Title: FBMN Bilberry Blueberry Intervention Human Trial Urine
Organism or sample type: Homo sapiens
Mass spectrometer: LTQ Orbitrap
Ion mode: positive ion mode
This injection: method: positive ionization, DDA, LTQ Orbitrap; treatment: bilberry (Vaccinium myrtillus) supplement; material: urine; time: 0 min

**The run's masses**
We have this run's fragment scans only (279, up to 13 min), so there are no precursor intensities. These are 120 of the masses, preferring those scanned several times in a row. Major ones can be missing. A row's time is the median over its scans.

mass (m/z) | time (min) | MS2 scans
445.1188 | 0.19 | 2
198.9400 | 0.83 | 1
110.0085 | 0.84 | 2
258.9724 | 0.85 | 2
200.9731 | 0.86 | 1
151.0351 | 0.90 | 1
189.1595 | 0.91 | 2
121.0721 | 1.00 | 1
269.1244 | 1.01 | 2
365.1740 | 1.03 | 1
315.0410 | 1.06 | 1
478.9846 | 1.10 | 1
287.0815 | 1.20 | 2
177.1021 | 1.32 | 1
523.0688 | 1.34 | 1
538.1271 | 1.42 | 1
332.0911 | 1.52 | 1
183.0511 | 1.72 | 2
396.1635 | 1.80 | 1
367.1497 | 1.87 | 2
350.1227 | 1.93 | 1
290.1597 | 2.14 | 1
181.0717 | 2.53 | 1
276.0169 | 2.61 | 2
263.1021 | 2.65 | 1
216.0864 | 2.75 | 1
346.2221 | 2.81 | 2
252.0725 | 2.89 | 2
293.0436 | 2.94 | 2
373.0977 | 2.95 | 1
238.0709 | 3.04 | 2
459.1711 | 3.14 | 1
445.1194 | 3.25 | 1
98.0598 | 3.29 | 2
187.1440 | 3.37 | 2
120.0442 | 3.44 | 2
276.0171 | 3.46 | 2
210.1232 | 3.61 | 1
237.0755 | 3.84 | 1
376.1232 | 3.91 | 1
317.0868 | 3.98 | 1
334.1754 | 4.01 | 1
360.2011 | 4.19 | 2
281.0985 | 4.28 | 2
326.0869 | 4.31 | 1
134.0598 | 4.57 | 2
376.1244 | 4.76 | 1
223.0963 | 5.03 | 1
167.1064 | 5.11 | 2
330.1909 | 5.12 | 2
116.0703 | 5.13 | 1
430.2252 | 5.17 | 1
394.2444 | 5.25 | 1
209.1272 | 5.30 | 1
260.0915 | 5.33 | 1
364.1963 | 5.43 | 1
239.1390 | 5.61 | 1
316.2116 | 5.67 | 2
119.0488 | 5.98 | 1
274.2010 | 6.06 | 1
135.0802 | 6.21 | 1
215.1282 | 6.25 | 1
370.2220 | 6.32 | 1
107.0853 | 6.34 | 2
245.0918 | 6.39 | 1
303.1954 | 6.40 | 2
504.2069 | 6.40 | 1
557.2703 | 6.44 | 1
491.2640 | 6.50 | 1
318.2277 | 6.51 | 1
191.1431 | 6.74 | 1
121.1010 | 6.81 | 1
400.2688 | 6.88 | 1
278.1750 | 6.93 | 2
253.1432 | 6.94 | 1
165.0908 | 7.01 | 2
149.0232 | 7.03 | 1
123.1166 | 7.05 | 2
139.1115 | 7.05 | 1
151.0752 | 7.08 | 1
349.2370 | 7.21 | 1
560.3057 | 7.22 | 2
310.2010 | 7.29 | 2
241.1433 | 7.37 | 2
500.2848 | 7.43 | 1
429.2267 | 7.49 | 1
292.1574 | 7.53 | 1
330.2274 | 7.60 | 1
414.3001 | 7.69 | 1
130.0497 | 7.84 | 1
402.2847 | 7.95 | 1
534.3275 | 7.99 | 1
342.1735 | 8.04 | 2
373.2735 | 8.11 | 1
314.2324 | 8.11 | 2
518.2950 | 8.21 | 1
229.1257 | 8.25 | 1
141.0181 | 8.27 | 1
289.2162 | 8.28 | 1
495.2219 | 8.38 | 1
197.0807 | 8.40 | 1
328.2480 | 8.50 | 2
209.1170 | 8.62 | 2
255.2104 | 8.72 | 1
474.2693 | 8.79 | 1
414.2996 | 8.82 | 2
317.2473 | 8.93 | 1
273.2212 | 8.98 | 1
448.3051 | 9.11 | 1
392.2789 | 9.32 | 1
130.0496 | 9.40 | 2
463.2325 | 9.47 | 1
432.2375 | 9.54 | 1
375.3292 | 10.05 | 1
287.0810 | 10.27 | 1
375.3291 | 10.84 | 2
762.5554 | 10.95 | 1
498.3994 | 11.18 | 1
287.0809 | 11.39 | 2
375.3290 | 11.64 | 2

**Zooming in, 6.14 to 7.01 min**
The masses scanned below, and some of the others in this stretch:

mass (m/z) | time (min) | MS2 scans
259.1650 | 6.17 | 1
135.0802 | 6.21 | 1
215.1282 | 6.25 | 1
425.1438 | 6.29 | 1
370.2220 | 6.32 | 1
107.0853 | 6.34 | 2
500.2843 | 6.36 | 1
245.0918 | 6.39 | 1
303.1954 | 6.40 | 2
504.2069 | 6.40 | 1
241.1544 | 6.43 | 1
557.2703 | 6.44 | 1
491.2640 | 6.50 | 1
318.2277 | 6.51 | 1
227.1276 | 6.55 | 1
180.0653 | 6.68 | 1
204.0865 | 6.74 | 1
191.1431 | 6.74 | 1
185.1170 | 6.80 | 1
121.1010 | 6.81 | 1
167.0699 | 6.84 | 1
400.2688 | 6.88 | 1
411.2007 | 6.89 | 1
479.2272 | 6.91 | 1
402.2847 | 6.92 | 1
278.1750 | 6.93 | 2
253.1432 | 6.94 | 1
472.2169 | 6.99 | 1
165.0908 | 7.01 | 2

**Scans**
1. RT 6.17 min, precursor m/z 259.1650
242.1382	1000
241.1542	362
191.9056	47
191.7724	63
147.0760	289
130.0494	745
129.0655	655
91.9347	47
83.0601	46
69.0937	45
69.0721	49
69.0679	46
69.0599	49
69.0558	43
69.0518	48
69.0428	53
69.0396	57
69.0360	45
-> Neutral losses: NH3 to 242.1382, H2O to 241.1542. Assigned ions: 242.1382 C12H20NO4+, 130.0494 C5H8NO3+, 129.0655 C5H9N2O2+. Likely Gln-C7:0, CCCCCCC(=O)NC(CCC(N)=O)C(=O)O or a close isomer (C12H22N2O4, [M+H]+). Class: Carboxylic acids and derivatives.
Ranked candidates for C12H22N2O4 [M+H]+: Gln-C7:0, CCCCCCC(=O)NC(CCC(N)=O)C(=O)O (0.48) | not listed (0.52)

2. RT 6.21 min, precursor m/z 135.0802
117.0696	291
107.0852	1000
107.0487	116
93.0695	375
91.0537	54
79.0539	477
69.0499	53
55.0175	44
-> Assigned ions: 107.0852 C8H11+, 93.0695 C7H9+, 79.0539 C6H7+. Ion formula C9H11O+; adduct and structure open.

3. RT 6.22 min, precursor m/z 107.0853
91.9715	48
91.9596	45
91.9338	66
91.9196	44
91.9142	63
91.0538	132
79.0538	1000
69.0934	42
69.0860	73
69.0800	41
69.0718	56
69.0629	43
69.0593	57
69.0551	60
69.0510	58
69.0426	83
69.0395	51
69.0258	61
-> Fragments: 91.0538 C7H7+, 79.0538 C6H7+. Ion formula C8H11+; adduct and structure open.

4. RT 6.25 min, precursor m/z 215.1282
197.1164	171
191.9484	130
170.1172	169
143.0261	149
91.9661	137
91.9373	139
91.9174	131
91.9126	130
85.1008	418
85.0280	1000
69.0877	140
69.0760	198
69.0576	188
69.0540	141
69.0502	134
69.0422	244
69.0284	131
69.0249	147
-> Neutral losses: H2O to 197.1164. Best ion formula, uncertain: C11H19O4+. May be an in-source fragment. Much of the strong signal is not assigned to this ion.

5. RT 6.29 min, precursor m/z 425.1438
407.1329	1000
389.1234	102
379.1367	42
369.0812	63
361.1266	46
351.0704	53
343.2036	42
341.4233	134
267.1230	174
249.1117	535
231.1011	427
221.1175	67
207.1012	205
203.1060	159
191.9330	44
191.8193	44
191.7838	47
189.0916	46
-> Peaks explained: 407.1329 C20H23O9+, 249.1117 C14H17O4+, 231.1011 C14H15O3+. Ion formula C20H25O10+; adduct and structure open.

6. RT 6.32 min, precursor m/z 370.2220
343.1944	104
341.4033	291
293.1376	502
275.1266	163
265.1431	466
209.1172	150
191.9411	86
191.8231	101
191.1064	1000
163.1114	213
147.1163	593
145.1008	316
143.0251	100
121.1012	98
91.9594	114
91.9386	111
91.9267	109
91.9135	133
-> Peaks explained: 293.1376 C16H21O5+, 265.1431 C15H21O4+, 191.1064 C12H15O2+, 147.1163 C11H15+. Ion formula C19H32NO6+; adduct and structure open.

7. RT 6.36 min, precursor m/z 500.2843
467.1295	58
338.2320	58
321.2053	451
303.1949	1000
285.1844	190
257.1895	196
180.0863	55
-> Assigned ions: 321.2053 C19H29O4+, 303.1949 C19H27O3+, 257.1895 C18H25O+. Likely formula C25H38O9 ([M+NH4]+, ion C25H42NO9+).

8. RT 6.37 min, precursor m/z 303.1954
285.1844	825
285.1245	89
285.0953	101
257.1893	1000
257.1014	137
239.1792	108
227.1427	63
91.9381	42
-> Neutral losses: H2O to 285.1844, CH2O2 to 257.1893, CH2O2 + H2O to 239.1792. Best ion formula, uncertain: C19H27O3+. This spectrum alone may not be enough to confirm it.
Ranked candidates for C19H26O3 [M+H]+: CC1(C(=O)O)CCCC2(C)C3=CCC4CC3(CCC12)CC4=O (0.16) | Allethrin, C=CCC1=C(C)C(OC(=O)C2C(C=C(C)C)C2(C)C)CC1=O (0.07) | not listed (0.77)

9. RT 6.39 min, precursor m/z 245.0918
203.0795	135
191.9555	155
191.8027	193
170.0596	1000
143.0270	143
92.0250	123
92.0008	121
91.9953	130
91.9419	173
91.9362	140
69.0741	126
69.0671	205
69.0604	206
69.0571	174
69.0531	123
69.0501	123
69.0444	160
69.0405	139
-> Neutral losses: C2H5NO2 to 170.0596. Peaks explained: 170.0596 C11H8NO+, 69.0444 C3H5N2+. Likely formula C13H12N2O3 ([M+H]+, ion C13H13N2O3+). Much of the strong signal is not assigned to this ion.

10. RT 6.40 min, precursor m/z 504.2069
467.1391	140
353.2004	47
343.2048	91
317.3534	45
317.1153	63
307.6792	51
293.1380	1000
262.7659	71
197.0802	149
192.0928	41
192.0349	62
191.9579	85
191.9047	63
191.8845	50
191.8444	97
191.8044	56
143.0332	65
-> Peaks explained: 293.1380 C16H21O5+, 197.0802 C10H13O4+. Best ion formula, uncertain: C22H34NO12+.

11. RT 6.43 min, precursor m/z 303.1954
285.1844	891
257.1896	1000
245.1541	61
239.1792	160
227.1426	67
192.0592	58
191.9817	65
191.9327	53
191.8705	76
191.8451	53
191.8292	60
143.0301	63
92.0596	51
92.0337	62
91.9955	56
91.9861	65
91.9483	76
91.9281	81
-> Neutral losses: H2O to 285.1844, CH2O2 to 257.1896, CH2O2 + H2O to 239.1792. Best ion formula, uncertain: C19H27O3+. May be an in-source fragment.

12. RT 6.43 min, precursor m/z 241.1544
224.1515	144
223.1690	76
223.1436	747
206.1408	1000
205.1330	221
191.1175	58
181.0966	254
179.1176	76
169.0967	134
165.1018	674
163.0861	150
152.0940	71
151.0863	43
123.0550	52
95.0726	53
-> Fragment formulas: 223.1436 C12H19N2O2+, 205.1330 C12H17N2O+, 181.0966 C9H13N2O2+, 169.0967 C8H13N2O2+, 165.1018 C9H13N2O+, 163.0861 C9H11N2O+. Likely formula C12H20N2O3 ([M+H]+, ion C12H21N2O3+). Class: Diazines.
Ranked candidates for C12H20N2O3 [M+H]+: Neohydroxyaspergillic Acid, CC(C)Cc1ncc(C(O)C(C)C)n(O)c1=O (0.16) | CCC(C)(O)c1cnc(CC(C)C)c(=O)n1O (0.12) | not listed (0.72)

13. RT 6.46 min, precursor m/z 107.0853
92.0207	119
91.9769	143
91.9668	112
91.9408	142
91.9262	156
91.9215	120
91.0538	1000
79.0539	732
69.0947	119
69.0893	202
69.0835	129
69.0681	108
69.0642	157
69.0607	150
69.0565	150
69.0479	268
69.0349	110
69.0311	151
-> Neutral losses: C2H4 to 79.0539. Fragment formulas: 91.0538 C7H7+, 79.0539 C6H7+. Ion formula C8H11+; adduct and structure open. Much of the strong signal is not assigned to this ion.

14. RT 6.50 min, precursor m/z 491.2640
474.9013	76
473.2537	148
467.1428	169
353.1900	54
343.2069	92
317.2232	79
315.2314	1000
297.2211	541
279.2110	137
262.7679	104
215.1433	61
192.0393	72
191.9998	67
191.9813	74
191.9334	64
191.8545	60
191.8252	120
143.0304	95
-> Neutral losses: H2O to 473.2537, C6H8O6 to 315.2314. Best ion formula, uncertain: C27H39O8+. This scan alone may not settle the call.

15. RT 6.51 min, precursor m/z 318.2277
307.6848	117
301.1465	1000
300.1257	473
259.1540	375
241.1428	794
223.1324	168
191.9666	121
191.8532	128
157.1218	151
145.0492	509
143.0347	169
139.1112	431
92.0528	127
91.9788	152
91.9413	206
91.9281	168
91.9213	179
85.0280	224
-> Neutral losses: C3H9N to 259.1540. Best ion formula, uncertain: C16H32NO5+. This scan alone may not settle the call. Much of the strong signal is not assigned to this ion.

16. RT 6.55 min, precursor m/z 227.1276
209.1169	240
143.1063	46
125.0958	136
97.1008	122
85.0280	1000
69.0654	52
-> Neutral losses: H2O to 209.1169. Fragments: 209.1169 C12H17O3+, 85.0280 C4H5O2+. Likely formula C12H18O4 ([M+H]+, ion C12H19O4+).

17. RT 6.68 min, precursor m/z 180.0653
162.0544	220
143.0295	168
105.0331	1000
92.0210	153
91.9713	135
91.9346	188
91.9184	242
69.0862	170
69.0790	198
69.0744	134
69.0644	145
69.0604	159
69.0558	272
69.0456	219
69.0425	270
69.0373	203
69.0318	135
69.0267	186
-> Neutral losses: H2O to 162.0544, C2H5NO2 to 105.0331. Assigned ions: 162.0544 C9H8NO2+, 105.0331 C7H5O+. Tentatively Hippuric acid, O=C(O)CNC(=O)c1ccccc1 or a related isomer (C9H9NO3, [M+H]+). Much of the strong signal is not assigned to this ion.

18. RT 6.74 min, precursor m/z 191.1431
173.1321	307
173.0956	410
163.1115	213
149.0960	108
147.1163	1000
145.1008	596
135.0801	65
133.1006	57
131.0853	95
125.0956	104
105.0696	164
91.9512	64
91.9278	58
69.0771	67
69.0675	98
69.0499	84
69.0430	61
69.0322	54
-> Neutral losses: H2O to 173.1321, C2H4 to 163.1115, C3H6 to 149.0960, C2H6O to 145.1008. Fragments: 173.1321 C13H17+, 147.1163 C11H15+, 145.1008 C11H13+. Likely formula C13H18O ([M+H]+, ion C13H19O+).
Ranked candidates for C13H18O [M+H]+: 4-[(E)-but-2-enylidene]-3,5,5-trimethylcyclohex-2-en-1-one, CC=CC=C1C(C)=CC(=O)CC1(C)C (0.32) | tetracyclo[7.3.1.02,5.05,10]tridecan-4-one, O=C1CC2C3CCC4C(CCCC142)C3 (0.16) | not listed (0.52)

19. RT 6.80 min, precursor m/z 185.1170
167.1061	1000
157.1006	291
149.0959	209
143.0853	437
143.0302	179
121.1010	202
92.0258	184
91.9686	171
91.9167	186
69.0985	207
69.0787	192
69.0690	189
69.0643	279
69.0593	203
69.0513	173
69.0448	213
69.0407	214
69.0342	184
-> Neutral losses: H2O to 167.1061, 2 H2O to 149.0959, CH2O2 + H2O to 121.1010. Likely formula C10H16O3 ([M+H]+, ion C10H17O3+). Much of the strong signal is not assigned to this ion.

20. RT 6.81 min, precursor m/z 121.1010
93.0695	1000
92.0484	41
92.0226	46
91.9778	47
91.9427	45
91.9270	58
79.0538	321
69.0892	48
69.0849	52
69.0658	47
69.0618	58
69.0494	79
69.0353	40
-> Fragments: 93.0695 C7H9+, 79.0538 C6H7+. Ion formula C9H13+; adduct and structure open.

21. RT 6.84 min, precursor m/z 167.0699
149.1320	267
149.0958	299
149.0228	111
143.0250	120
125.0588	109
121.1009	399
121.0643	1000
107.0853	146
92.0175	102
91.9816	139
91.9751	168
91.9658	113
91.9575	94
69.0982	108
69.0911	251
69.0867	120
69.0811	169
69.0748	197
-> Neutral losses: C2H2O to 125.0588, CH2O2 to 121.0643. Assigned ions: 125.0588 C7H9O2+, 121.0643 C8H9O+. Ion formula C9H11O3+; adduct and structure open. Much of the strong signal is not assigned to this ion.

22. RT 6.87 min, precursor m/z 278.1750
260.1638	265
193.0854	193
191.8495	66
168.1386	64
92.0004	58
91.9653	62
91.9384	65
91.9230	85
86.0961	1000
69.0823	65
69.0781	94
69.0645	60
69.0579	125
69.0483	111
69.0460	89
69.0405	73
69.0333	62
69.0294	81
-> Neutral losses: H2O to 260.1638. Assigned product ions: 260.1638 C16H22NO2+, 86.0961 C5H12N+. Likely formula C16H23NO3 ([M+H]+, ion C16H24NO3+).

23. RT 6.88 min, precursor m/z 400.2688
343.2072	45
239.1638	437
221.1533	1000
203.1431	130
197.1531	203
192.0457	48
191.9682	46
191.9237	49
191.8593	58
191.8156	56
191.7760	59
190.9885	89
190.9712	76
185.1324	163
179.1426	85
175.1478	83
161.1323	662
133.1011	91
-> Fragments: 239.1638 C14H23O3+, 221.1533 C14H21O2+, 197.1531 C12H21O2+, 161.1323 C12H17+. Ion formula C21H38NO6+; adduct and structure open. Class: Fatty Acyls.

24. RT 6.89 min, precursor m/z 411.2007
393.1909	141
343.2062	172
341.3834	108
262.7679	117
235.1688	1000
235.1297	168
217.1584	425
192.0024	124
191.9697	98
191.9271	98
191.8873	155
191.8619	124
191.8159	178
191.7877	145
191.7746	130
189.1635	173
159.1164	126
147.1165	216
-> Neutral losses: C6H8O6 to 235.1688. Assigned ions: 235.1688 C15H23O2+, 217.1584 C15H21O+, 147.1165 C11H15+. Likely formula C21H30O8 ([M+H]+, ion C21H31O8+).
Ranked candidates for C21H30O8 [M+H]+: AR-1C4972, CC1CCC2C(C(=O)OC3OC(C(=O)O)C(O)C(O)C3O)=CC3CC(C)(C)CC132 (0.20) | not listed (0.80)

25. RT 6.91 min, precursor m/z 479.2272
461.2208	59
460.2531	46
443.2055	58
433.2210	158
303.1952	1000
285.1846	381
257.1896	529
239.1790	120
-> Fragments: 443.2055 C25H31O7+, 433.2210 C24H33O7+, 303.1952 C19H27O3+, 285.1846 C19H25O2+, 257.1896 C18H25O+, 239.1790 C18H23+. Ion formula C25H35O9+; adduct and structure open.
Ranked candidates for C25H34O9 [M+H]+: 4-Hadg, CC12CCC3C(CCC4=C(OC5OC(C(=O)O)C(O)C(O)C5O)C(=O)CCC43C)C1CCC2=O (0.20) | not listed (0.80)

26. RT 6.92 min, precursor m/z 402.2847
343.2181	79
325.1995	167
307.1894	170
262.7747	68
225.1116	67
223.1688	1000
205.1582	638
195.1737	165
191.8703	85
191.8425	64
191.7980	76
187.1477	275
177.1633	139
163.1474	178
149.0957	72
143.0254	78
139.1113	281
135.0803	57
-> Fragments: 223.1688 C14H23O2+, 205.1582 C14H21O+. Ion formula C21H40NO6+; adduct and structure open. Class: Fatty Acyls.

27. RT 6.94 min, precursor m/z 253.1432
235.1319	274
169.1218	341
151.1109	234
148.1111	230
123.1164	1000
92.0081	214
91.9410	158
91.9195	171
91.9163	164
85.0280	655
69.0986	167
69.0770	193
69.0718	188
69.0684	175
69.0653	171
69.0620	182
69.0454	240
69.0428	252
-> Neutral losses: H2O to 235.1319. Assigned ions: 123.1164 C9H15+, 85.0280 C4H5O2+. Ion formula C14H21O4+; adduct and structure open. Much of the strong signal is not assigned to this ion.

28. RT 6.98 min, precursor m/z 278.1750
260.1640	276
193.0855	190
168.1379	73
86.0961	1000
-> Neutral losses: H2O to 260.1640. [M+H]+ of C16H23NO3, probably O=C(CCCCc1ccc(O)c(O)c1)N1CCCCC1. Class: Piperidines.
Ranked candidates for C16H23NO3 [M+H]+: O=C(CCCCc1ccc(O)c(O)c1)N1CCCCC1 (0.76) | not listed (0.24)

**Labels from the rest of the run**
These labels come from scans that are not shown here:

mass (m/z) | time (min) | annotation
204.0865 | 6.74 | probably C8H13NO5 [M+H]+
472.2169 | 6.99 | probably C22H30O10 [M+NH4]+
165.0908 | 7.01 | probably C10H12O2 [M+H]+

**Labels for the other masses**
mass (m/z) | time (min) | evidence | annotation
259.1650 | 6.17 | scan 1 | likely Gln-C7:0 or an isomer, C12H22N2O4 [M+H]+
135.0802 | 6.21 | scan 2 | C9H11O+
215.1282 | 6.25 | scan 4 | tentatively C11H19O4+ (the spectrum may be mixed)
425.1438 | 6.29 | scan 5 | C20H25O10+
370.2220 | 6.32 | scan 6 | C19H32NO6+
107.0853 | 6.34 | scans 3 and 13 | C8H11+
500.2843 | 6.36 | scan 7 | probably C25H38O9 [M+NH4]+
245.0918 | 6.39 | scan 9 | probably C13H12N2O3 [M+H]+ (the spectrum may be mixed)
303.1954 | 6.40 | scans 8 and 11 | tentatively C19H27O3+
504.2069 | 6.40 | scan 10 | tentatively C22H34NO12+
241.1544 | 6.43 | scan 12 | probably C12H20N2O3 [M+H]+
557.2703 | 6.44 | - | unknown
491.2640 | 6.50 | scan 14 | tentatively C27H39O8+
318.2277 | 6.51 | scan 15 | tentatively C16H32NO5+ (the spectrum may be mixed)
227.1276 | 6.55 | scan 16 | probably C12H18O4 [M+H]+
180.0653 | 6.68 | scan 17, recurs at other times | tentatively Hippuric acid or an isomer, C9H9NO3 [M+H]+ (the spectrum may be mixed) (perhaps background, or a peak's tail)
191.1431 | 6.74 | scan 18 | probably C13H18O [M+H]+
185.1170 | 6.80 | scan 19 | probably C10H16O3 [M+H]+ (the spectrum may be mixed)
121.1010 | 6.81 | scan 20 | C9H13+
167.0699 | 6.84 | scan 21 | probably C9H11O3+ (the spectrum may be mixed)
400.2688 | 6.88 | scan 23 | C21H38NO6+
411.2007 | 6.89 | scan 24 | probably C21H30O8 [M+H]+
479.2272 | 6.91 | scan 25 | C25H35O9+
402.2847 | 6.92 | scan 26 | C21H40NO6+
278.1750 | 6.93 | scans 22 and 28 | likely O=C(CCCCc1ccc(O)c(O)c1)N1CCCCC1, C16H23NO3 [M+H]+
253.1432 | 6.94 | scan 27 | probably C14H21O4+ (the spectrum may be mixed)